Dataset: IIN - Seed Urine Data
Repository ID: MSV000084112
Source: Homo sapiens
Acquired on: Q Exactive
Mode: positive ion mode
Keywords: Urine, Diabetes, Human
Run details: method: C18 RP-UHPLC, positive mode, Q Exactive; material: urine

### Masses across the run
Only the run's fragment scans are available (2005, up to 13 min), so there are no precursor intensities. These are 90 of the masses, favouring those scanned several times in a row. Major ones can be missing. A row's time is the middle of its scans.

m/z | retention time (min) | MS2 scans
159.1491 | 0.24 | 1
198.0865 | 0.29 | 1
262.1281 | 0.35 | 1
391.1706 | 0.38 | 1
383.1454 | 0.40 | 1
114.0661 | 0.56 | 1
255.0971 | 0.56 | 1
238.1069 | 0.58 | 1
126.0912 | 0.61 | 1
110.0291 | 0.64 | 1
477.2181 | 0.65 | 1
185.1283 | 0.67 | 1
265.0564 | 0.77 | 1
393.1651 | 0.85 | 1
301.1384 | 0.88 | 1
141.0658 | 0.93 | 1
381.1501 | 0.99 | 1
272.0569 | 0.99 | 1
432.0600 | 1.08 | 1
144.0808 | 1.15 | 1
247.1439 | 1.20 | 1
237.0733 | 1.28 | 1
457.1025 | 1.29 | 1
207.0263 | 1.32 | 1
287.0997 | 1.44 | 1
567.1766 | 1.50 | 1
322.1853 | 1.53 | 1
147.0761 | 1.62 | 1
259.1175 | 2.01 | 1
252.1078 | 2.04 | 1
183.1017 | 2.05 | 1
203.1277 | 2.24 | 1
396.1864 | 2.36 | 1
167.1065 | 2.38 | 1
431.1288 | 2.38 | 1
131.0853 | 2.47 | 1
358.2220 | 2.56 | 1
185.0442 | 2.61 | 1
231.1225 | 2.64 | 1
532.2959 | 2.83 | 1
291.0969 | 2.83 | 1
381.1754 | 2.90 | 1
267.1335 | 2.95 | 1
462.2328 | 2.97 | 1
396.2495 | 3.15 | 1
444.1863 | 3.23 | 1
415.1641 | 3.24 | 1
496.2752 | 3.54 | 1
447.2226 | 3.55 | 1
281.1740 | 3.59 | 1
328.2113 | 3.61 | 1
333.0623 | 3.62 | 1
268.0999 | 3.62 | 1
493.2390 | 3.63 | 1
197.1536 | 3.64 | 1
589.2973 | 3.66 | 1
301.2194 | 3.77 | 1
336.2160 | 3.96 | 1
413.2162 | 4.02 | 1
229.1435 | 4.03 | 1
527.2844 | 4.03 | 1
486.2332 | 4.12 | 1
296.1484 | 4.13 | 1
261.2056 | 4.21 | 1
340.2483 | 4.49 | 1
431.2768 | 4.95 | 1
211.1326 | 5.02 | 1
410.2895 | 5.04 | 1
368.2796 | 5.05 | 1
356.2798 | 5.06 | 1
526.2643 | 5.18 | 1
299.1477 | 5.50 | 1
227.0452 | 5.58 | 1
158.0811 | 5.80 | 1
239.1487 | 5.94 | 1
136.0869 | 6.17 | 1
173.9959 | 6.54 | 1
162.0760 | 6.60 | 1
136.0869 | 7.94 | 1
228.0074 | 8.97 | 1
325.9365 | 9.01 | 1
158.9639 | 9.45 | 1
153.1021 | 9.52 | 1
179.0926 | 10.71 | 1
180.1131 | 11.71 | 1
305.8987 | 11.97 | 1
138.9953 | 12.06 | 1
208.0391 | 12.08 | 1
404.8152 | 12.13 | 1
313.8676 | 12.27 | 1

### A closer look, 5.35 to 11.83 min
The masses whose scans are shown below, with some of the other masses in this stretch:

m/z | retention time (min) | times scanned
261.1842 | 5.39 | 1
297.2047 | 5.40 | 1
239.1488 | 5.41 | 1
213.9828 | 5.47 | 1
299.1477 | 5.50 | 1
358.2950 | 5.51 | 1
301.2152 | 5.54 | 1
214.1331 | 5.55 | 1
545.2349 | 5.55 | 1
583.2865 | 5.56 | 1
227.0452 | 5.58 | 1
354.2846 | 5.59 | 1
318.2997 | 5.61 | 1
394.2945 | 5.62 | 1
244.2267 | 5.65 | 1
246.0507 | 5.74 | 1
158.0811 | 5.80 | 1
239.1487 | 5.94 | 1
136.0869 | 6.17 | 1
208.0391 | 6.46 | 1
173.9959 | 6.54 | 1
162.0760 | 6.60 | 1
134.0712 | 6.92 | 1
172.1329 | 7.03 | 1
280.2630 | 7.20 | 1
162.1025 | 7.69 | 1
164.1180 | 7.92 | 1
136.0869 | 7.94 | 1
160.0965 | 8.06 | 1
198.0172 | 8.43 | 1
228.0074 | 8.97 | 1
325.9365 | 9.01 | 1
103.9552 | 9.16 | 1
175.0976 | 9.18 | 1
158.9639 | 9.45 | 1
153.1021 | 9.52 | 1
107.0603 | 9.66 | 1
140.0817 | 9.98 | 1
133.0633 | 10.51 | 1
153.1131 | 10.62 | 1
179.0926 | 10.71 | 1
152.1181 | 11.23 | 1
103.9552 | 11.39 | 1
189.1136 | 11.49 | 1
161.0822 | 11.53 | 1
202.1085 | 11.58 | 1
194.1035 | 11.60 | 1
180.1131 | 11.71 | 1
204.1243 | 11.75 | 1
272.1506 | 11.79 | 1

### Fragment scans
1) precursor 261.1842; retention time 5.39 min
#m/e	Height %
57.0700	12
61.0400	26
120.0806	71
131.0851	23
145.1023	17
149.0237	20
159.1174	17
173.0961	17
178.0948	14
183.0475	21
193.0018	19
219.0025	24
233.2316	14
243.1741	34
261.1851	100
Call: Mass differences fit H2O to 243.1741. Fragments with one fitting formula: 159.1174 C12H15+, 131.0851 C10H11+, 57.0700 C4H9+.

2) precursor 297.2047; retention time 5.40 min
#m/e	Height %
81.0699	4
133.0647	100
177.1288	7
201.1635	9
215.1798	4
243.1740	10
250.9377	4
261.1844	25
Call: Tentative composition C17H29O4+. A better scan would help confirm this. Confidence 0.73.
Fragment ions:
261.1844 C17H25O2+
243.1740 C17H23O+
215.1798 C16H23+
201.1635 C15H21+
133.0647 C9H9O+
81.0699 C6H9+

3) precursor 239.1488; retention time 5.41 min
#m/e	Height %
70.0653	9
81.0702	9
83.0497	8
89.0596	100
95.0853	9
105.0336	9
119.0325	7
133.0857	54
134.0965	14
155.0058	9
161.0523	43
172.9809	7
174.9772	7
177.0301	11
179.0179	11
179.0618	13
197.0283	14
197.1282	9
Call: Tentatively pentaethylene glycol, OCCOCCOCCOCCOCCO (C10H22O6, [M+H]+). Confidence 0.52.
Fragment ions:
133.0857 C6H13O3+
105.0336 C7H5O+
95.0853 C7H11+
89.0596 C4H9O2+
83.0497 C5H7O+
81.0702 C6H9+
Candidates for C10H22O6 [M+H]+, with the chance of each:
52% pentaethylene glycol, OCCOCCOCCOCCOCCO
48% none of these

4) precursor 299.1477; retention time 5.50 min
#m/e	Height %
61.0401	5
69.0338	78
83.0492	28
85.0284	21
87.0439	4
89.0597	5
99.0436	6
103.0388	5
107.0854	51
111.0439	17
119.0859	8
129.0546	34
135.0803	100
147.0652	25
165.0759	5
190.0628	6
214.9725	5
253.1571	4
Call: Likely formula C15H22O6 ([M+H]+, ion C15H23O6+). Confidence 0.98.
Fragment ions:
165.0759 C6H13O5+
147.0652 C6H11O4+
135.0803 C9H11O+
129.0546 C6H9O3+
119.0859 C9H11+
111.0439 C6H7O2+
107.0854 C8H11+
103.0388 C4H7O3+
99.0436 C5H7O2+
89.0597 C4H9O2+
87.0439 C4H7O2+
85.0284 C4H5O2+
83.0492 C5H7O+
69.0338 C4H5O+
Candidates for C15H22O6 [M+H]+, with the chance of each:
14% Cc1ccc(C2OCC(O)C(C(O)C(O)CO)O2)cc1C
11% Cc1ccc(C2OC(CO)C(O)C(C(O)CO)O2)cc1C
5% Cc1ccc(C2OCC(O)C(C(O)C(O)CO)O2)c(C)c1
70% none of these

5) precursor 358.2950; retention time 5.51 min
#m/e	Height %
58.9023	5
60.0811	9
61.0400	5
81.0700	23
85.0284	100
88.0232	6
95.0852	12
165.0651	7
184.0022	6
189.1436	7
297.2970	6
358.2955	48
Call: Composition C20H40NO4+; not identified further. Confidence 0.97.
Fragment ions:
358.2955 precursor
95.0852 C7H11+
85.0284 C4H5O2+
81.0700 C6H9+
60.0811 C3H10N+

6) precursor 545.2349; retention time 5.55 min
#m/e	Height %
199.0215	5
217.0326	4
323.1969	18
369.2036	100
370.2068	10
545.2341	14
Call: Likely formula C27H38O10 ([M+Na]+, ion C27H38NaO10+). Confidence 0.85.
Fragment ions:
545.2341 precursor
369.2036 C21H30NaO4+
217.0326 C6H10NaO7+
199.0215 C6H8NaO6+

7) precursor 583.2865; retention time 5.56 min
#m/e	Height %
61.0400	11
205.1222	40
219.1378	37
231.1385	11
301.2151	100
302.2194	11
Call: Formula candidates: C28H43N2O11+ 0.09.

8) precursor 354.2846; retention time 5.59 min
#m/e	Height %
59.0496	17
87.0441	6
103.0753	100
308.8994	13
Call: Likely formula C17H36O6 ([M+NH4]+, ion C17H40NO6+). Confidence 0.93.
Fragment ions:
103.0753 C5H11O2+
87.0441 C4H7O2+
59.0496 C3H7O+
Candidates for C17H36O6 [M+NH4]+, with the chance of each:
32% CCCCOCCOCCOCOCCOCCOCCCC
68% none of these

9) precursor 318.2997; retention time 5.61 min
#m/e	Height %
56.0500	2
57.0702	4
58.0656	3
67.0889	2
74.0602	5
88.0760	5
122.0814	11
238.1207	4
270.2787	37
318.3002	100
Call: [M+H]+ of C18H39NO3; a weak lead is N,N-bis(2-hydroxyethyl)tetradecan-1-amine oxide, CCCCCCCCCCCCCC[N+]([O-])(CCO)CCO or something close to it. Confidence 0.67.
Fragment ions:
318.3002 precursor
270.2787 C17H36NO+
122.0814 C4H12NO3+
88.0760 C4H10NO+
74.0602 C3H8NO+
58.0656 C3H8N+
57.0702 C4H9+
56.0500 C3H6N+

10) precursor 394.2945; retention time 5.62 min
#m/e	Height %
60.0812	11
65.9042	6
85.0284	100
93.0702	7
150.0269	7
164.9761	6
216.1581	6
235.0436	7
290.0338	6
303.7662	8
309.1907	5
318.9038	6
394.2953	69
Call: Tentative composition C23H40NO4+. Confidence 0.84. Class: Fatty Acyls.
Fragment ions:
394.2953 precursor
93.0702 C7H9+
85.0284 C4H5O2+
60.0812 C3H10N+

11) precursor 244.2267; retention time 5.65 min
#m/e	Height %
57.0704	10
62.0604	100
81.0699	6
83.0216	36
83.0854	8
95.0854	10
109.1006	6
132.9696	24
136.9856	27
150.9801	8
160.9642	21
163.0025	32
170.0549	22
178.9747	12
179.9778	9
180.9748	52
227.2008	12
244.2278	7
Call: Level 3: NAE 12:0 | C14H29NO2 | [M+H]+.
Fragment ions:
244.2278 precursor
227.2008 C14H27O2+
109.1006 C8H13+
95.0854 C7H11+
83.0854 C6H11+
81.0699 C6H9+
62.0604 C2H8NO+
57.0704 C4H9+

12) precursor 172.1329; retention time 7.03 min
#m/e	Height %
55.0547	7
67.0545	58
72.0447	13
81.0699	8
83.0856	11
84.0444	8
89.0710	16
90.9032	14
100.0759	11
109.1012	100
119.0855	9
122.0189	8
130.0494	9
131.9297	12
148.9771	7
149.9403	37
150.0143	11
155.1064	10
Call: Likely formula C9H14O2 ([M+NH4]+, ion C9H18NO2+). Confidence 0.91.
Fragment ions:
155.1064 C9H15O2+
119.0855 C9H11+
109.1012 C8H13+
83.0856 C6H11+
81.0699 C6H9+
67.0545 C5H7+
55.0547 C4H7+

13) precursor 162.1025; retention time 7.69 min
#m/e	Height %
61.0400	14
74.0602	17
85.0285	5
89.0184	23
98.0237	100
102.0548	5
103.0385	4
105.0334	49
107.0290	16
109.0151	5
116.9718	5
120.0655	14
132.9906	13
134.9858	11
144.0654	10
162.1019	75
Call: Tentative composition C9H12N3+. This spectrum alone may not be enough to confirm it. Some main peaks are unassigned, so the spectrum may be mixed.

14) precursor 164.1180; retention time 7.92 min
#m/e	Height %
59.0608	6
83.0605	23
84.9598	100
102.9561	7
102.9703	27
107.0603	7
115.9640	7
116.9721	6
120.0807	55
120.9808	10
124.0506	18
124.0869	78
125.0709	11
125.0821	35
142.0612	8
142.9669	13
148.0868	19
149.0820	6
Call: Tentative composition C9H14N3+. This spectrum alone may not be enough to confirm it. Some main peaks are unassigned, so the spectrum may be mixed.

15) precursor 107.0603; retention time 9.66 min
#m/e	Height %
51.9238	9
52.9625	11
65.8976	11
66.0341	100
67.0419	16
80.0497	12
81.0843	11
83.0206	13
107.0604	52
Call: Composition C6H7N2+; not identified further. Confidence 1.00.
Fragment ions:
107.0604 precursor
80.0497 C5H6N+
66.0341 C4H4N+

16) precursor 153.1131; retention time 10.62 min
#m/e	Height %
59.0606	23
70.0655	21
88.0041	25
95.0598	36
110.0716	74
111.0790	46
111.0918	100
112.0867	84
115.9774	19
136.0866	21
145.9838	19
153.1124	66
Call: Composition C7H13N4+; not identified further. Confidence 1.00.
Fragment ions:
153.1124 precursor
136.0866 C7H10N3+
112.0867 C5H10N3+
111.0918 C6H11N2+
110.0716 C5H8N3+
95.0598 C5H7N2+
70.0655 C4H8N+
59.0606 C2H7N2+

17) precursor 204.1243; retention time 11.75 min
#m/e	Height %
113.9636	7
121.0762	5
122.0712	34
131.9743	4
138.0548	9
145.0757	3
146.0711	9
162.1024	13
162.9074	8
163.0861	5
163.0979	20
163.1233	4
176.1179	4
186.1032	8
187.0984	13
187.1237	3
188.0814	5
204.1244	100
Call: Composition C10H14N5+; not identified further. Confidence 0.99.
Fragment ions:
204.1244 precursor
187.0984 C10H11N4+
163.0979 C8H11N4+
163.0861 C7H9N5+•
162.1024 C9H12N3+
146.0711 C8H8N3+
145.0757 C9H9N2+
122.0712 C6H8N3+
121.0762 C7H9N2+

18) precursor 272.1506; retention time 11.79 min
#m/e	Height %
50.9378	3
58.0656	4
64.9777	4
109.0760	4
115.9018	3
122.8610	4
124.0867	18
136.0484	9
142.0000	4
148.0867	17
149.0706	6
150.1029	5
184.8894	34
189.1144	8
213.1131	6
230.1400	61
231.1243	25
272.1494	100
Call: Composition C14H18N5O+; not identified further. This ion alone may not settle the call. Confidence 0.95.
Fragment ions:
272.1494 precursor
231.1243 C12H15N4O+
230.1400 C12H16N5+
213.1131 C12H13N4+
189.1144 C10H13N4+
150.1029 C8H12N3+
149.0706 C8H9N2O+
148.0867 C8H10N3+
124.0867 C6H10N3+
109.0760 C6H9N2+
58.0656 C3H8N+

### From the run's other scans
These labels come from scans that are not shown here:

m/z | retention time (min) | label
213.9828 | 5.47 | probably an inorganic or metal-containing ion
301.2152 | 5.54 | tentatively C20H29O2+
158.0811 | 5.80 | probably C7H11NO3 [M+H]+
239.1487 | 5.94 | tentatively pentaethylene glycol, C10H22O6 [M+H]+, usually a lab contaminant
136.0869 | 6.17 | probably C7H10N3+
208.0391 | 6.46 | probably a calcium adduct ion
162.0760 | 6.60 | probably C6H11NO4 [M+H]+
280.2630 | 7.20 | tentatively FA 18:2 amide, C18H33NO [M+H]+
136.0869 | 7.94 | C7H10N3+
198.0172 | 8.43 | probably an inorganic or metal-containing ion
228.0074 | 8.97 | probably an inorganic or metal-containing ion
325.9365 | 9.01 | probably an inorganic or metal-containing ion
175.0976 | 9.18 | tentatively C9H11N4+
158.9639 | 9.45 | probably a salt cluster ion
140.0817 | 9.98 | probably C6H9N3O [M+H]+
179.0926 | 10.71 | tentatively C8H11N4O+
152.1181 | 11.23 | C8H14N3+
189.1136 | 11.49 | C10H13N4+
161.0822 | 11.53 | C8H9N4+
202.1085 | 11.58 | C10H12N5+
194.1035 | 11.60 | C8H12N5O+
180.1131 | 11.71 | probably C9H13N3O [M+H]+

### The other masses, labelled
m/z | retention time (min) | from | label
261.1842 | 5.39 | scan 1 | not assigned
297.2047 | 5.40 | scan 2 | tentatively C17H29O4+
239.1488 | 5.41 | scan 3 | tentatively pentaethylene glycol, C10H22O6 [M+H]+, usually a lab contaminant
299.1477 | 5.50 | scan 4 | probably C15H22O6 [M+H]+
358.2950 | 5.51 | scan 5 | C20H40NO4+
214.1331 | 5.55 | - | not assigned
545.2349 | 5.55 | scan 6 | probably C27H38O10 [M+Na]+
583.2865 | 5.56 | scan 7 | not assigned
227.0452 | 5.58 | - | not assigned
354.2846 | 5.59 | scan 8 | probably C17H36O6 [M+NH4]+
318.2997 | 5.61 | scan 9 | tentatively N,N-bis(2-hydroxyethyl)tetradecan-1-amine oxide or an isomer, C18H39NO3 [M+H]+, usually a lab contaminant
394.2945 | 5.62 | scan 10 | tentatively C23H40NO4+
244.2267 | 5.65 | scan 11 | NAE 12:0, C14H29NO2 [M+H]+
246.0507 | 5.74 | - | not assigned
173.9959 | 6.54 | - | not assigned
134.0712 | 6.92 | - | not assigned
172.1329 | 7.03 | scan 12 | probably C9H14O2 [M+NH4]+
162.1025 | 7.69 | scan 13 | tentatively C9H12N3+ (the spectrum may be mixed)
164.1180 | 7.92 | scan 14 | tentatively C9H14N3+ (the spectrum may be mixed)
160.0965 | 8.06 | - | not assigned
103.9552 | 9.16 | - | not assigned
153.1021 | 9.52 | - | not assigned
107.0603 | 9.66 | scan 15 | C6H7N2+
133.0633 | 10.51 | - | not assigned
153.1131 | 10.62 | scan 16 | C7H13N4+
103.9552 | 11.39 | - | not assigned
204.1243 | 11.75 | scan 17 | C10H14N5+
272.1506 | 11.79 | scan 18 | probably C14H18N5O+